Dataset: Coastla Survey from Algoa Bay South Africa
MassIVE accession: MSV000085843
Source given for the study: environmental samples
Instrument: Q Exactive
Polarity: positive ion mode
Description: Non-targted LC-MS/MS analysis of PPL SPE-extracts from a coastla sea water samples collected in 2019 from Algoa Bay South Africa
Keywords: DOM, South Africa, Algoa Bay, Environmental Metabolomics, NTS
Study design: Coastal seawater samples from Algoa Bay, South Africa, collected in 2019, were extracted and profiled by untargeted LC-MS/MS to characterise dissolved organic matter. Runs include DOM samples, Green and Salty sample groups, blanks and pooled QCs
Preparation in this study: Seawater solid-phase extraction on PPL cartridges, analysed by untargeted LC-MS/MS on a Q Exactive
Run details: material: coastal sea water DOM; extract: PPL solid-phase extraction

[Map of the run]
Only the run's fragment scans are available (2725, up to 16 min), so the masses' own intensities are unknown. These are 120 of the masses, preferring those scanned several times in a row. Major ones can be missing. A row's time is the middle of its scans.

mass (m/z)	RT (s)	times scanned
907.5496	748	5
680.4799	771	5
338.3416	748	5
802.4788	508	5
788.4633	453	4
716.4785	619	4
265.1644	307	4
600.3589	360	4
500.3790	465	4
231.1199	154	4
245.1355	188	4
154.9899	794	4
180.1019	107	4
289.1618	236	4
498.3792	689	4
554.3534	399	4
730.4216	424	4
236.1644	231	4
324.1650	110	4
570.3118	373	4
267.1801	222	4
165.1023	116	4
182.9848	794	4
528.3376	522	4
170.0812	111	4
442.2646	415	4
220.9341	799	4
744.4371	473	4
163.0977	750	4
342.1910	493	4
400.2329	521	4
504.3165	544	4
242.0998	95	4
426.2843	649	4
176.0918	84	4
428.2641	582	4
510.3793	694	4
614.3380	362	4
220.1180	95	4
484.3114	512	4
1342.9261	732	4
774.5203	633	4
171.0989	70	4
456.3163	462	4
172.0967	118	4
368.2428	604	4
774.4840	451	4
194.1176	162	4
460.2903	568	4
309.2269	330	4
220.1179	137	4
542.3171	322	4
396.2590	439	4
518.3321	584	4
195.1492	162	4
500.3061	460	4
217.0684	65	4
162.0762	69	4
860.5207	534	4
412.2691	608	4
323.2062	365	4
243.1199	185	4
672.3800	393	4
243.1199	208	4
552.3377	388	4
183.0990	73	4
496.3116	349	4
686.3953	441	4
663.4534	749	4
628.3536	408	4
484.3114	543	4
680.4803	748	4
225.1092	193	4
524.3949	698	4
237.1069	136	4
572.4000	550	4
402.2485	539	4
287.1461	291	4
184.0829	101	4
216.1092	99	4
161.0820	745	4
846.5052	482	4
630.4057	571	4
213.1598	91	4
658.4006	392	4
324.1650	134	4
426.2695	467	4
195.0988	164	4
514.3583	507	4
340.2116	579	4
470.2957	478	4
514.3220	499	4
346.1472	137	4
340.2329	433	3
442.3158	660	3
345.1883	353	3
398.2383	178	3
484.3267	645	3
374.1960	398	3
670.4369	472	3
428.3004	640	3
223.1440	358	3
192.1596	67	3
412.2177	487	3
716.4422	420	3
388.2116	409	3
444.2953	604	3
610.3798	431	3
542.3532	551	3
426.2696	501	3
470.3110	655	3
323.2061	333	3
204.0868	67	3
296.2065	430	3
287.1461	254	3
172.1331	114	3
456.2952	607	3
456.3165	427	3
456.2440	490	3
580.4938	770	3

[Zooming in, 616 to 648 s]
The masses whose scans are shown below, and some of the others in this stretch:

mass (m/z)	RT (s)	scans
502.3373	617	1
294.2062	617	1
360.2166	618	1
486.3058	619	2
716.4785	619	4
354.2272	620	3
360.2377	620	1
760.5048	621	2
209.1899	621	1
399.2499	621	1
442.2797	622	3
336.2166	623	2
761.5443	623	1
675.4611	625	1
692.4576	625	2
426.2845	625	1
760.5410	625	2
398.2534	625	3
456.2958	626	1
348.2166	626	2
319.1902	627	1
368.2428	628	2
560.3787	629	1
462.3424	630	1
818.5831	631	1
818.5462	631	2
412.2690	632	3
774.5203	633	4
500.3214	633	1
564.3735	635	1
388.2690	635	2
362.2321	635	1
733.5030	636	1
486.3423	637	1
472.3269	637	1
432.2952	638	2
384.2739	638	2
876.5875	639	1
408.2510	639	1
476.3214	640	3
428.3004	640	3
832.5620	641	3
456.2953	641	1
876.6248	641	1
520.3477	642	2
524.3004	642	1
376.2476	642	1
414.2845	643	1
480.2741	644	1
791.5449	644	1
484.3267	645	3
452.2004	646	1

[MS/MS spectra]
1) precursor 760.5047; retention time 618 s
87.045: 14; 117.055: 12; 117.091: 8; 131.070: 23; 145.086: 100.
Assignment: Likely formula C36H70O15 ([M+NH4]+, ion C36H74NO15+).
Peaks: 87.045 C4H7O2+; 117.055 C5H9O3+; 117.091 C6H13O2+; 131.070 C6H11O3+; 145.086 C7H13O3+

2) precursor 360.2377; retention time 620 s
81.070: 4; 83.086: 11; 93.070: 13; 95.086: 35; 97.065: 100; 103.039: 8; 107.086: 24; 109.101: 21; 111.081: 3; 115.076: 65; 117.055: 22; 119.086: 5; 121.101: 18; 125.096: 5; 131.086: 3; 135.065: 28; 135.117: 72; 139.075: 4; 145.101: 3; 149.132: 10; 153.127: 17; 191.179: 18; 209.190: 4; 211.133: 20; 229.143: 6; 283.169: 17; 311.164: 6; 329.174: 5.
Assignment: Likely formula C18H30O6 ([M+NH4]+, ion C18H34NO6+).
Peaks: 83.086 C6H11+; 93.070 C7H9+; 95.086 C7H11+; 97.065 C6H9O+; 103.039 C4H7O3+; 107.086 C8H11+; 109.101 C8H13+; 115.076 C6H11O2+; 117.055 C5H9O3+; 119.086 C9H11+; 121.101 C9H13+; 125.096 C8H13O+; 135.065 C5H11O4+; 135.117 C10H15+; 149.132 C11H17+; 153.127 C10H17O+; 191.179 C14H23+; 209.190 C14H25O+; 211.133 C12H19O3+; 229.143 C12H21O4+

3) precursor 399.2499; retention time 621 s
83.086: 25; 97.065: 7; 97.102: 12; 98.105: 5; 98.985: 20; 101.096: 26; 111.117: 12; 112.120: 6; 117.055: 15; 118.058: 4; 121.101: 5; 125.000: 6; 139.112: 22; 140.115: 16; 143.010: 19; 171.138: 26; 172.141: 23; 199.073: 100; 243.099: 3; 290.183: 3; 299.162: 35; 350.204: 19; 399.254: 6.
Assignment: [M+H]+ of C18H39O7P, probably Tri(butoxyethyl)phosphate, CCCCOCCOP(=O)(OCCOCCCC)OCCOCCCC.
Peaks: 83.086 C6H11+; 97.065 C6H9O+; 97.102 C7H13+; 98.985 H4O4P+; 101.096 C6H13O+ (piece *CCOCCCC); 111.117 C8H15+; 117.055 C5H9O3+; 121.101 C9H13+; 125.000 C2H6O4P+; 139.112 C9H15O+; 143.010 C2H8O5P+; 171.138 C10H19O2+; 199.073 C6H16O5P+; 299.162 C12H28O6P+ (piece *OP(=O)(OCCOCCCC)OCCOCCCC); 399.254 C18H40O7P+ precursor
Chance of each structure for C18H39O7P [M+H]+: Tri(butoxyethyl)phosphate, CCCCOCCOP(=O)(OCCOCCCC)OCCOCCCC, p=0.78; tris[2-(2-methylpropoxy)ethyl] phosphate, CC(C)COCCOP(=O)(OCCOCC(C)C)OCCOCC(C)C, p=0.05; tris[1-(2-methylpropoxy)ethyl] phosphate, CC(C)COC(C)OP(=O)(OC(C)OCC(C)C)OC(C)OCC(C)C, p=0.03; not listed, p=0.14

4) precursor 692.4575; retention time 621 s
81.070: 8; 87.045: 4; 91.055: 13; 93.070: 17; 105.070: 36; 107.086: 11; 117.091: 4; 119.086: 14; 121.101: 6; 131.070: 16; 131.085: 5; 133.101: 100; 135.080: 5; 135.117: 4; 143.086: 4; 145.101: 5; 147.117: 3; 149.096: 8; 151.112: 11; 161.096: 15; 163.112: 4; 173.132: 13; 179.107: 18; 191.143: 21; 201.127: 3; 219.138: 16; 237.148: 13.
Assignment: Best ion formula, uncertain: C35H66NO12+.
Peaks: 81.070 C6H9+; 91.055 C7H7+; 93.070 C7H9+; 105.070 C8H9+; 107.086 C8H11+; 117.091 C6H13O2+; 119.086 C9H11+; 121.101 C9H13+; 131.070 C6H11O3+; 131.085 C10H11+; 133.101 C10H13+; 135.080 C9H11O+; 135.117 C10H15+; 145.101 C11H13+; 149.096 C10H13O+; 151.112 C10H15O+; 161.096 C11H13O+; 173.132 C13H17+; 179.107 C11H15O2+; 191.143 C13H19O+; 219.138 C14H19O2+; 237.148 C14H21O3+

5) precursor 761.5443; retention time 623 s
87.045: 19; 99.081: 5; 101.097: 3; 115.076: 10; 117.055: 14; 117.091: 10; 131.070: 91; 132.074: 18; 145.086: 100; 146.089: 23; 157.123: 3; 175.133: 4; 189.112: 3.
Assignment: Likely formula C37H74O14 ([M+NH4]+, ion C37H78NO14+). What was isolated is the M+1 isotope of that ion.

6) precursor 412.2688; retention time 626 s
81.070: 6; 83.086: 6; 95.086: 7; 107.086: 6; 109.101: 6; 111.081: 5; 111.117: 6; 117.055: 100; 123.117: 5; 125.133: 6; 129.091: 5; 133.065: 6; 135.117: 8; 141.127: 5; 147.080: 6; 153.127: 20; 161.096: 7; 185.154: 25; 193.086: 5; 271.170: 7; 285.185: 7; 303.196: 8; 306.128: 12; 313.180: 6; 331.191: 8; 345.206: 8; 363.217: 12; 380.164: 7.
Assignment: Likely formula C22H34O6 ([M+NH4]+, ion C22H38NO6+).
Peaks: 81.070 C6H9+; 83.086 C6H11+; 95.086 C7H11+; 107.086 C8H11+; 109.101 C8H13+; 111.081 C7H11O+; 111.117 C8H15+; 117.055 C5H9O3+; 123.117 C9H15+; 125.133 C9H17+; 129.091 C7H13O2+; 133.065 C9H9O+; 135.117 C10H15+; 141.127 C9H17O+; 147.080 C10H11O+; 153.127 C10H17O+; 161.096 C11H13O+; 185.154 C11H21O2+; 193.086 C11H13O3+; 285.185 C19H25O2+; 303.196 C19H27O3+; 313.180 C20H25O3+; 331.191 C20H27O4+; 345.206 C21H29O4+; 363.217 C21H31O5+

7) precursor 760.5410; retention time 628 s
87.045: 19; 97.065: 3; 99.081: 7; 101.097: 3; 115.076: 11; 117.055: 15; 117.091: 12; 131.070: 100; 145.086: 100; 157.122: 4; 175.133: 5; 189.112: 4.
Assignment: Likely formula C37H74O14 ([M+NH4]+, ion C37H78NO14+).
Peaks: 87.045 C4H7O2+; 99.081 C6H11O+; 115.076 C6H11O2+; 117.055 C5H9O3+; 117.091 C6H13O2+; 131.070 C6H11O3+; 145.086 C7H13O3+; 157.122 C9H17O2+; 175.133 C9H19O3+; 189.112 C9H17O4+

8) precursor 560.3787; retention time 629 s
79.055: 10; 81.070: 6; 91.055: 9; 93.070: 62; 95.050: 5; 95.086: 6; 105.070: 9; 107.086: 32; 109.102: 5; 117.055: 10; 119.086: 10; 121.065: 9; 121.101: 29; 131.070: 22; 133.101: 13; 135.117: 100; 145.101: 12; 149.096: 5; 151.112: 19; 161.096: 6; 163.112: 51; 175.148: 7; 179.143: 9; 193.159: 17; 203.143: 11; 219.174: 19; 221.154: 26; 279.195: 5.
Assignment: Best ion formula, uncertain: C29H54NO9+.
Peaks: 79.055 C6H7+; 81.070 C6H9+; 91.055 C7H7+; 93.070 C7H9+; 95.050 C6H7O+; 95.086 C7H11+; 105.070 C8H9+; 107.086 C8H11+; 109.102 C8H13+; 117.055 C5H9O3+; 119.086 C9H11+; 121.065 C8H9O+; 121.101 C9H13+; 131.070 C6H11O3+; 133.101 C10H13+; 135.117 C10H15+; 145.101 C11H13+; 149.096 C10H13O+; 151.112 C10H15O+; 161.096 C11H13O+; 163.112 C11H15O+; 175.148 C13H19+; 179.143 C12H19O+; 193.159 C13H21O+; 203.143 C14H19O+; 219.174 C15H23O+; 221.154 C14H21O2+; 279.195 C17H27O3+

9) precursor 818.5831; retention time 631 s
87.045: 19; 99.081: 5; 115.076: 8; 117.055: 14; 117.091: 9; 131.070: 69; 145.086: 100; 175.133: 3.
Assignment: Low-mass fragments fit 145.086 C7H13O3+, 131.070 C6H11O3+, 117.091 C6H13O2+, 117.055 C5H9O3+, 115.076 C6H11O2+, 99.081 C6H11O+, 87.045 C4H7O2+. No formula scored well. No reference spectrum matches.

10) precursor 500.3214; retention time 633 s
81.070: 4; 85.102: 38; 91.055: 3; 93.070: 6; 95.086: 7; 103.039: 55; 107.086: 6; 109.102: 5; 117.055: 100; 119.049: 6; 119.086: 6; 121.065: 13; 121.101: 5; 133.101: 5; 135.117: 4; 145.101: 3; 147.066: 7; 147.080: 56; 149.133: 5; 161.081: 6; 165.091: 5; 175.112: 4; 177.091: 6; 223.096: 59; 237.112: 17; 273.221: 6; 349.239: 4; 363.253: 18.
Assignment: Likely formula C26H42O8 ([M+NH4]+, ion C26H46NO8+).
Peaks: 81.070 C6H9+; 85.102 C6H13+; 93.070 C7H9+; 95.086 C7H11+; 103.039 C4H7O3+; 107.086 C8H11+; 109.102 C8H13+; 117.055 C5H9O3+; 119.049 C8H7O+; 119.086 C9H11+; 121.065 C8H9O+; 121.101 C9H13+; 133.101 C10H13+; 147.066 C6H11O4+; 147.080 C10H11O+; 149.133 C11H17+; 161.081 C7H13O4+; 165.091 C10H13O2+; 175.112 C12H15O+; 177.091 C11H13O2+; 223.096 C12H15O4+; 237.112 C13H17O4+; 273.221 C19H29O+; 363.253 C22H35O4+

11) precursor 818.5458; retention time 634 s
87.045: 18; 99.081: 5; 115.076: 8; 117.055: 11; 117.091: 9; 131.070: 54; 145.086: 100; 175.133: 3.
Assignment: Likely formula C39H76O16 ([M+NH4]+, ion C39H80NO16+).
Peaks: 87.045 C4H7O2+; 99.081 C6H11O+; 115.076 C6H11O2+; 117.055 C5H9O3+; 117.091 C6H13O2+; 131.070 C6H11O3+; 145.086 C7H13O3+

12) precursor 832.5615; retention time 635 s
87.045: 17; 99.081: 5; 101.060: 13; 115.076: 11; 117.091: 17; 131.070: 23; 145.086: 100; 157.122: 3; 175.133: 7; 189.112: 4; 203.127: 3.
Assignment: Best ion formula, uncertain: C40H82NO16+.
Peaks: 87.045 C4H7O2+; 99.081 C6H11O+; 101.060 C5H9O2+; 115.076 C6H11O2+; 117.091 C6H13O2+; 131.070 C6H11O3+; 145.086 C7H13O3+; 175.133 C9H19O3+

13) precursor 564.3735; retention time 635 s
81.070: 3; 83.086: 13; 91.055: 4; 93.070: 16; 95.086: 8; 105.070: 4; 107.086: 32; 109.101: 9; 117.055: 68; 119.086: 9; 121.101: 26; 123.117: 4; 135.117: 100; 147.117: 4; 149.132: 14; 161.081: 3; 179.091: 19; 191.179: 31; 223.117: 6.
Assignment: Likely formula C28H50O10 ([M+NH4]+, ion C28H54NO10+).
Peaks: 83.086 C6H11+; 91.055 C7H7+; 93.070 C7H9+; 95.086 C7H11+; 107.086 C8H11+; 109.101 C8H13+; 117.055 C5H9O3+; 119.086 C9H11+; 121.101 C9H13+; 135.117 C10H15+; 147.117 C11H15+; 149.132 C11H17+; 179.091 C7H15O5+; 191.179 C14H23+; 223.117 C9H19O6+

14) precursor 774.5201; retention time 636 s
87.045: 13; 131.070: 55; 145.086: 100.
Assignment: Likely formula C37H72O15 ([M+NH4]+, ion C37H76NO15+).
Peaks: 87.045 C4H7O2+; 131.070 C6H11O3+; 145.086 C7H13O3+

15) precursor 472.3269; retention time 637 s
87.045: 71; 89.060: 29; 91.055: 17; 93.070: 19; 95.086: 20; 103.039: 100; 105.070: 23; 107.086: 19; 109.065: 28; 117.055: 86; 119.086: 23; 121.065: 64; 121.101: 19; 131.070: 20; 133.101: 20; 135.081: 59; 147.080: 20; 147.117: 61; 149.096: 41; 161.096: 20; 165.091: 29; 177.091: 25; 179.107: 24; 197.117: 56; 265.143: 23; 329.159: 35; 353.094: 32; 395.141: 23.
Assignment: Tentatively CCCCCCCCCc1ccc(OCCOCCOCCOCCOCC(=O)O)cc1 or a related isomer (C25H42O7, [M+NH4]+).
Peaks: 87.045 C4H7O2+; 91.055 C7H7+; 93.070 C7H9+; 95.086 C7H11+; 103.039 C4H7O3+; 105.070 C8H9+; 107.086 C8H11+; 109.065 C7H9O+; 117.055 C5H9O3+; 119.086 C9H11+; 121.065 C8H9O+; 121.101 C9H13+; 131.070 C6H11O3+; 133.101 C10H13+; 135.081 C9H11O+; 147.080 C10H11O+; 147.117 C11H15+; 149.096 C10H13O+; 161.096 C11H13O+; 165.091 C10H13O2+; 177.091 C11H13O2+; 179.107 C11H15O2+; 197.117 C11H17O3+; 329.159 C16H25O7+
Chance of each structure for C25H42O7 [M+NH4]+: CCCCCCCCCc1ccc(OCCOCCOCCOCCOCC(=O)O)cc1, p=0.21; CCC(C)CCC(CC)c1ccc(OCCOCCOCCOCCOCC(=O)O)cc1, p=0.09; CCCCCCC(C)(C)c1ccc(OCCOCCOCCOCCOCC(=O)O)cc1 (in silico), p=0.05; not listed, p=0.65

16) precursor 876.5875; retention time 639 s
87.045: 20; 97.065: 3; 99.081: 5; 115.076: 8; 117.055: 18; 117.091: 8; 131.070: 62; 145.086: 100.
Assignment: Low-mass fragments fit 145.086 C7H13O3+, 131.070 C6H11O3+, 117.091 C6H13O2+, 117.055 C5H9O3+, 115.076 C6H11O2+, 99.081 C6H11O+, 87.045 C4H7O2+. No formula scored well. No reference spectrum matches.

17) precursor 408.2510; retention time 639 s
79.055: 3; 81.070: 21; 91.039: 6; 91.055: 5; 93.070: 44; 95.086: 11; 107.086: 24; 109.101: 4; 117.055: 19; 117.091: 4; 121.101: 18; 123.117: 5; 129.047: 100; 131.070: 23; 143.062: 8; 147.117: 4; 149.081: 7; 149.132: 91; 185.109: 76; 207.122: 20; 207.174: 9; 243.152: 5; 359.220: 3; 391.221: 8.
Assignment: Low-mass fragments fit 149.132 C11H17+, 149.081 C6H13O4+, 131.070 C6H11O3+, 121.101 C9H13+, 117.055 C5H9O3+, 107.086 C8H11+, 95.086 C7H11+, 93.070 C7H9+, 91.039 C3H7O3+. Ranked ion formulas (unconfirmed): C19H39NO6P+, score 0.11. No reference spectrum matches.

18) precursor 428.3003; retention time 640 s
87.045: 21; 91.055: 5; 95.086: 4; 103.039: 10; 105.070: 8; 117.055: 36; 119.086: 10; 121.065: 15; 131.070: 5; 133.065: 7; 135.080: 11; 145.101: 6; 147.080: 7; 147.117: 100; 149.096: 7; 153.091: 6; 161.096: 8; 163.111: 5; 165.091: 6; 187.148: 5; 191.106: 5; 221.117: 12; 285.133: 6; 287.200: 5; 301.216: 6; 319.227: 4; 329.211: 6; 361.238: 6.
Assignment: Likely formula C23H38O6 ([M+NH4]+, ion C23H42NO6+).
Peaks: 87.045 C4H7O2+; 91.055 C7H7+; 95.086 C7H11+; 103.039 C4H7O3+; 105.070 C8H9+; 117.055 C5H9O3+; 119.086 C9H11+; 121.065 C8H9O+; 131.070 C6H11O3+; 133.065 C9H9O+; 135.080 C9H11O+; 145.101 C11H13+; 147.080 C10H11O+; 147.117 C11H15+; 149.096 C10H13O+; 153.091 C9H13O2+; 161.096 C11H13O+; 163.111 C11H15O+; 165.091 C10H13O2+; 187.148 C14H19+; 191.106 C12H15O2+; 221.117 C13H17O3+; 285.133 C14H21O6+; 301.216 C20H29O2+; 319.227 C20H31O3+; 329.211 C21H29O3+; 361.238 C22H33O4+

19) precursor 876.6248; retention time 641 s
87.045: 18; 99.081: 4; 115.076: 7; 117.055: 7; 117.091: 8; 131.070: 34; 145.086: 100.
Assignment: Low-mass fragments fit 145.086 C7H13O3+, 131.070 C6H11O3+, 117.091 C6H13O2+, 117.055 C5H9O3+, 115.076 C6H11O2+, 87.045 C4H7O2+. No formula scored well. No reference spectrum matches.

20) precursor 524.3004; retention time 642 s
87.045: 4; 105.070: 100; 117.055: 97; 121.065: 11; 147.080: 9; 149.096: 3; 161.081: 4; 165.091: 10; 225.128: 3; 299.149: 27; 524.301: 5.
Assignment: Ranked ion formulas (unconfirmed): C31H42NO6+, score 0.86. If C31H42NO6+: fragment formulas: 299.149 C15H23O6+, 165.091 C10H13O2+, 161.081 C7H13O4+, 147.080 C10H11O+, 121.065 C8H9O+, 117.055 C5H9O3+, 105.070 C8H9+. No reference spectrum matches.

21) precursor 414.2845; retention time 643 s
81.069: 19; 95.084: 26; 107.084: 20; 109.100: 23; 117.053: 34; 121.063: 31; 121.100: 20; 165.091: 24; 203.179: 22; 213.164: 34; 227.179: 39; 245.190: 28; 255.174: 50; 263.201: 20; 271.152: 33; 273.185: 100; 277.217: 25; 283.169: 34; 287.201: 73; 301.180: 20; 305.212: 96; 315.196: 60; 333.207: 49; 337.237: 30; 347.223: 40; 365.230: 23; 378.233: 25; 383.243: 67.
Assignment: Likely formula C22H36O6 ([M+NH4]+, ion C22H40NO6+).
Peaks: 165.091 C10H13O2+; 203.179 C15H23+; 213.164 C16H21+; 227.179 C17H23+; 263.201 C17H27O2+; 277.217 C18H29O2+; 283.169 C19H23O2+; 287.201 C19H27O2+; 301.180 C19H25O3+; 305.212 C19H29O3+; 315.196 C20H27O3+; 333.207 C20H29O4+; 337.237 C20H33O4+ loss of C2H7NO2; 383.243 C21H35O6+ loss of CH5N

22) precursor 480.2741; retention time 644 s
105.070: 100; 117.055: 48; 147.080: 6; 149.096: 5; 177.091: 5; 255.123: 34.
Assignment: Likely formula C29H34O5 ([M+NH4]+, ion C29H38NO5+).
Peaks: 105.070 C8H9+; 117.055 C5H9O3+; 147.080 C10H11O+; 149.096 C10H13O+; 177.091 C11H13O2+; 255.123 C13H19O5+

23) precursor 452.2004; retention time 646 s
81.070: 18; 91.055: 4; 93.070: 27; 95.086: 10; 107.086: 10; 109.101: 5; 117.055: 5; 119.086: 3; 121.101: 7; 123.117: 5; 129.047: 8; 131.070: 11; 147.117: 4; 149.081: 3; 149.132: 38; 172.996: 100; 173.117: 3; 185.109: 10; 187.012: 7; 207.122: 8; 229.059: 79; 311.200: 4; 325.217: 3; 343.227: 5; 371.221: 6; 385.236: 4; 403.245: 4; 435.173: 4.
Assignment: Low-mass fragments fit 149.132 C11H17+, 131.070 C6H11O3+, 123.117 C9H15+, 121.101 C9H13+, 117.055 C5H9O3+, 109.101 C8H13+, 107.086 C8H11+, 95.086 C7H11+, 93.070 C7H9+. No formula scored well. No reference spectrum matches.

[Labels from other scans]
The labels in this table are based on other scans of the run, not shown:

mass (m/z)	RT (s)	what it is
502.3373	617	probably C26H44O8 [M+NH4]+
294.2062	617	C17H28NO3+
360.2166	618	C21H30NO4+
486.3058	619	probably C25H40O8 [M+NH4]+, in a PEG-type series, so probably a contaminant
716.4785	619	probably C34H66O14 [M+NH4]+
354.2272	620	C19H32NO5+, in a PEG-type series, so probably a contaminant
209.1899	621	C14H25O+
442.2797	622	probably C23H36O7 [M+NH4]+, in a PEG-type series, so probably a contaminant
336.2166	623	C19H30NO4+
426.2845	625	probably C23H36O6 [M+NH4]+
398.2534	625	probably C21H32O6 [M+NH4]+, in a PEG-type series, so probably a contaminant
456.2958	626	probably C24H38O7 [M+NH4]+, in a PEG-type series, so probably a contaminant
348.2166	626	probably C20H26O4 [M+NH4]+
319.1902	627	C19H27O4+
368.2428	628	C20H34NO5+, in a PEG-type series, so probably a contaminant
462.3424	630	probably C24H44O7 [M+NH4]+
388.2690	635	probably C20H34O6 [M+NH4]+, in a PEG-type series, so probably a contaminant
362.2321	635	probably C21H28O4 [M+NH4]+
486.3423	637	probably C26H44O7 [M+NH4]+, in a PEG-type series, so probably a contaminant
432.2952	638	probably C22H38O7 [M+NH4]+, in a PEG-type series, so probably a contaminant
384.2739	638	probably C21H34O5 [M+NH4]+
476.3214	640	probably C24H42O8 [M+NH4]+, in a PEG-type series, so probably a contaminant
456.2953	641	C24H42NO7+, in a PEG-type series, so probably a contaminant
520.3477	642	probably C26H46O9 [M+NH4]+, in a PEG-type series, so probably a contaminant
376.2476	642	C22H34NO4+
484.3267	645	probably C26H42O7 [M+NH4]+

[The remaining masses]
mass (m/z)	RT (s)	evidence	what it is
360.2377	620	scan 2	probably C18H30O6 [M+NH4]+
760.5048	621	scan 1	probably C36H70O15 [M+NH4]+
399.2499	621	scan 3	likely Tri(butoxyethyl)phosphate, C18H39O7P [M+H]+, usually a lab contaminant
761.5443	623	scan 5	perhaps an isotope peak of C37H78NO14+
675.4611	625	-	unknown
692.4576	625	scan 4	tentatively C35H66NO12+
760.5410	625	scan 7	probably C37H74O14 [M+NH4]+
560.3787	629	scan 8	tentatively C29H54NO9+
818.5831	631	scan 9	unknown
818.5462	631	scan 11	probably C39H76O16 [M+NH4]+
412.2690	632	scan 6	probably C22H34O6 [M+NH4]+, in a PEG-type series, so probably a contaminant
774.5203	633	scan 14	probably C37H72O15 [M+NH4]+
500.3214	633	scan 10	probably C26H42O8 [M+NH4]+, in a PEG-type series, so probably a contaminant
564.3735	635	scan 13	probably C28H50O10 [M+NH4]+, in a PEG-type series, so probably a contaminant
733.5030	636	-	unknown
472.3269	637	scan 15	tentatively CCCCCCCCCc1ccc(OCCOCCOCCOCCOCC(=O)O)cc1 or an isomer, C25H42O7 [M+NH4]+, usually a lab contaminant
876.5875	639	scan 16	unknown
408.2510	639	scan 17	unknown
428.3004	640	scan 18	probably C23H38O6 [M+NH4]+
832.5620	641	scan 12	tentatively C40H82NO16+
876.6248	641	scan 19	unknown
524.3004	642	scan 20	unknown
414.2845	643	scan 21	probably C22H36O6 [M+NH4]+
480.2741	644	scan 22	probably C29H34O5 [M+NH4]+
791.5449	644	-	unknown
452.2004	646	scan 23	unknown